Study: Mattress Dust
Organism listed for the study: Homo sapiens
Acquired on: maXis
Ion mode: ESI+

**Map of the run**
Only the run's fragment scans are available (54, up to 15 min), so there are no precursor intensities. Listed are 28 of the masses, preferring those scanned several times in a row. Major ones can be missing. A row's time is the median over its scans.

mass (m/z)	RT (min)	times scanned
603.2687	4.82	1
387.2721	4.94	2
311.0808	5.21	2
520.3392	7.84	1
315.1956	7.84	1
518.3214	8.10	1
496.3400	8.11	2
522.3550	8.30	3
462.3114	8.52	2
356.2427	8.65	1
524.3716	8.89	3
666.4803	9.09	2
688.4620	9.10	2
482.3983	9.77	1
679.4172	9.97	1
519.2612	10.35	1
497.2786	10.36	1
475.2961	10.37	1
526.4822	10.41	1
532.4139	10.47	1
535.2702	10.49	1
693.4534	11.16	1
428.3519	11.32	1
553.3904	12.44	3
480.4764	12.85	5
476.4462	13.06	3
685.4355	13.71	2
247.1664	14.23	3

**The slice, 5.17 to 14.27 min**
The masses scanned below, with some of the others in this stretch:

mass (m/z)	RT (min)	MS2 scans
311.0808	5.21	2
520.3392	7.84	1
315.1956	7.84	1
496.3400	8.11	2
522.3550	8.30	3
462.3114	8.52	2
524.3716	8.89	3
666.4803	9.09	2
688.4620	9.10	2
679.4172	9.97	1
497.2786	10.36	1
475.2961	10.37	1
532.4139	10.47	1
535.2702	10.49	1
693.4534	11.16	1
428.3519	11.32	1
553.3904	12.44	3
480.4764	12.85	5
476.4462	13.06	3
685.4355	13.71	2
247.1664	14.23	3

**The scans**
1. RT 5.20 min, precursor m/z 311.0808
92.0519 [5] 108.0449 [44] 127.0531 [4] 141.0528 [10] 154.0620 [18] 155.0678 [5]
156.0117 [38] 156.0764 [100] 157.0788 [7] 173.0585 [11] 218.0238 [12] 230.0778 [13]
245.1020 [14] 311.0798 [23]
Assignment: Likely Sulfadimethoxine, COc1cc(NS(=O)(=O)c2ccc(N)cc2)nc(OC)n1 (C12H14N4O4S, [M+H]+). Class: Benzene and substituted derivatives.
Chance of each structure for C12H14N4O4S [M+H]+:
- Sulfadimethoxine, COc1cc(NS(=O)(=O)c2ccc(N)cc2)nc(OC)n1 (0.78)
- sulphamoprine, COc1cc(OC)nc(NS(=O)(=O)c2ccc(N)cc2)n1 (0.09)
- Sulfadoxine, COc1ncnc(NS(=O)(=O)c2ccc(N)cc2)c1OC (0.05)
- something else (0.08)
Fragment ions:
- 92.0519 = C3H10NS+
- 108.0449 = C6H6NO+
- 127.0531 = C10H7+
- 154.0620 = C6H8N3O2+
- 156.0117 = C6H6NO2S+
- 156.0764 = C6H10N3O2+
- 218.0238 = C6H8N3O4S+ loss of C6H7N
- 245.1020 = C12H13N4O2+ loss of H2O2S
- 311.0798 = C12H15N4O4S+ precursor

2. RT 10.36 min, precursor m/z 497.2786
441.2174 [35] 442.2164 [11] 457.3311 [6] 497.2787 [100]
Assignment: [M+Na]+ of C28H43O4P; best candidate, uncertain: bis(2,4-ditert-butylphenyl) hydrogen phosphate, CC(C)(C)c1ccc(OP(=O)(O)Oc2ccc(C(C)(C)C)cc2C(C)(C)C)c(C(C)(C)C)c1. Class: Organic phosphoric acids and derivatives. Another ion of the same compound would help confirm this.
Fragment ions:
- 441.2174 = C24H35NaO4P+ loss of C4H8
- 497.2787 = C28H43NaO4P+ precursor

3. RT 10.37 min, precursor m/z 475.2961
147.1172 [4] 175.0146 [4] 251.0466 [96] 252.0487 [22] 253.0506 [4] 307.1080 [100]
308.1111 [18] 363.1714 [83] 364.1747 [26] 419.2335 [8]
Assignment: Elutes with scan 2, and the two masses fit one molecule, C28H43O4P, as [M+Na]+ there and [M+H]+ here. [M+H]+ of C28H43O4P; best candidate, uncertain: bis(2,4-ditert-butylphenyl) hydrogen phosphate, CC(C)(C)c1ccc(OP(=O)(O)Oc2ccc(C(C)(C)C)cc2C(C)(C)C)c(C(C)(C)C)c1. Class: Organic phosphoric acids and derivatives.
Chance of each structure for C28H43O4P [M+H]+:
- bis(2,4-ditert-butylphenyl) hydrogen phosphate, CC(C)(C)c1ccc(OP(=O)(O)Oc2ccc(C(C)(C)C)cc2C(C)(C)C)c(C(C)(C)C)c1 (0.57)
- something else (0.43)
Fragment ions:
- 147.1172 = C11H15+
- 175.0146 = C6H8O4P+
- 251.0466 = C12H12O4P+
- 307.1080 = C16H20O4P+
- 363.1714 = C20H28O4P+
- 419.2335 = C24H36O4P+ loss of C4H8

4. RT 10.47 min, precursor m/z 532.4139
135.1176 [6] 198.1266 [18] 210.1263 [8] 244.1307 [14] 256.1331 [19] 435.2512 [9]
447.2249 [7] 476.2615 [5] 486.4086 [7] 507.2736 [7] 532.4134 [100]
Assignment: Best ion formula, uncertain: C36H54NO2+.
Fragment ions:
- 135.1176 = C10H15+
- 198.1266 = C14H16N+
- 210.1263 = C15H16N+
- 256.1331 = C16H18NO2+
- 486.4086 = C35H52N+ loss of CH2O2
- 532.4134 = C36H54NO2+ precursor

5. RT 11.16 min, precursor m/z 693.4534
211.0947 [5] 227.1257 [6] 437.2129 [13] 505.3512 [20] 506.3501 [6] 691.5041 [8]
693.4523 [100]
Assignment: Best ion formula, uncertain: C37H66NaO10+.
Fragment ions:
- 211.0947 = C9H16NaO4+
- 227.1257 = C10H20NaO4+
- 437.2129 = C21H34NaO8+
- 693.4523 = C37H66NaO10+ precursor

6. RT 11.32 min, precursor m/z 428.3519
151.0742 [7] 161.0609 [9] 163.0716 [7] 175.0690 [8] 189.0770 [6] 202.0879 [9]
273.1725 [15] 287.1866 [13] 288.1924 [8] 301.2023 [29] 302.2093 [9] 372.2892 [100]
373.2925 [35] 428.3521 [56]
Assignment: Mass differences fit C4H8 to 372.2892. Candidate ion formulas, none certain: C28H46NO2+, score 0.54. If right, neutral C28H45NO2, [M+H]+. If C28H46NO2+: peaks explained: 372.2892 C24H38NO2+, 302.2093 C19H28NO2+, 202.0879 C12H12NO2+, 161.0609 C10H9O2+, 151.0742 C9H11O2+. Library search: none.

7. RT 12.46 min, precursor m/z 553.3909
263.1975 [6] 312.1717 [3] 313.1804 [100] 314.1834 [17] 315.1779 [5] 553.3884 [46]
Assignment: Ion C30H58NaO5S+, likely [M+Na]+ of C30H58O5S; structure open.
Chance of each structure for C30H58O5S [M+Na]+:
- Didodecyl 3,3'-sulphinylbispropionate, CCCCCCCCCCCCOC(=O)CC[S+]([O-])CCC(=O)OCCCCCCCCCCCC (0.37)
- something else (0.63)
Fragment ions:
- 263.1975 = C15H28NaO2+
- 313.1804 = C15H30NaO3S+
- 553.3884 = C30H58NaO5S+ precursor

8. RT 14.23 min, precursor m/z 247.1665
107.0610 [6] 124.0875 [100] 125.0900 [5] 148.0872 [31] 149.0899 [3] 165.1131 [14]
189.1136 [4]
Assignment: Best ion formula, uncertain: C12H19N6+.
Fragment ions:
- 107.0610 = C6H7N2+
- 124.0875 = C6H10N3+
- 148.0872 = C8H10N3+ loss of C4H9N3
- 165.1131 = C8H13N4+ loss of C4H6N2

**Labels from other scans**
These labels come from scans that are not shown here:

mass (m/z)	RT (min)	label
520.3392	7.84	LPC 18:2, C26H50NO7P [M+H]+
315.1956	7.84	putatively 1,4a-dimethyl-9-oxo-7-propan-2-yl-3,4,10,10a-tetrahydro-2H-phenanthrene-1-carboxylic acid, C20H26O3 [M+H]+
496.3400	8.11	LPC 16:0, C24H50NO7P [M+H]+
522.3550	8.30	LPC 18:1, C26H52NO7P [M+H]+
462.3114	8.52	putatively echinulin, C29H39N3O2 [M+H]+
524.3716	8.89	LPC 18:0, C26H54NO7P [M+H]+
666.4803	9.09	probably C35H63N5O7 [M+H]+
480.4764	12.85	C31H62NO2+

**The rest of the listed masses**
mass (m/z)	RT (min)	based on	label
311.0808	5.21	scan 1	likely Sulfadimethoxine, C12H14N4O4S [M+H]+, often an added standard
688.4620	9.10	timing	probably [M+Na]+ of the molecule that gives 666.4803 (C35H63N5O7)
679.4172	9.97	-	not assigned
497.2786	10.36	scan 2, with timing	probably [M+Na]+ of the molecule that gives 475.2961 (C28H43O4P), usually a lab contaminant
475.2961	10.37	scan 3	tentatively bis(2,4-ditert-butylphenyl) hydrogen phosphate, C28H43O4P [M+H]+, usually a lab contaminant
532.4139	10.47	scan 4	tentatively C36H54NO2+
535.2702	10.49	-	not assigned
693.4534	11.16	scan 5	tentatively C37H66NaO10+
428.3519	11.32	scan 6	not assigned
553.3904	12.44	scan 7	probably C30H58O5S [M+Na]+
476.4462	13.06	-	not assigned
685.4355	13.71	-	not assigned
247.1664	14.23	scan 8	tentatively C12H19N6+

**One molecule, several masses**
- At 9.09 min, 2 masses probably come from one molecule, C35H63N5O7: 666.4803 [M+H]+ and 688.4620 [M+Na]+.
- At 10.37 min, 2 masses probably come from one molecule, tentatively bis(2,4-ditert-butylphenyl) hydrogen phosphate (C28H43O4P), usually a lab contaminant: 475.2961 [M+H]+ and 497.2786 [M+Na]+.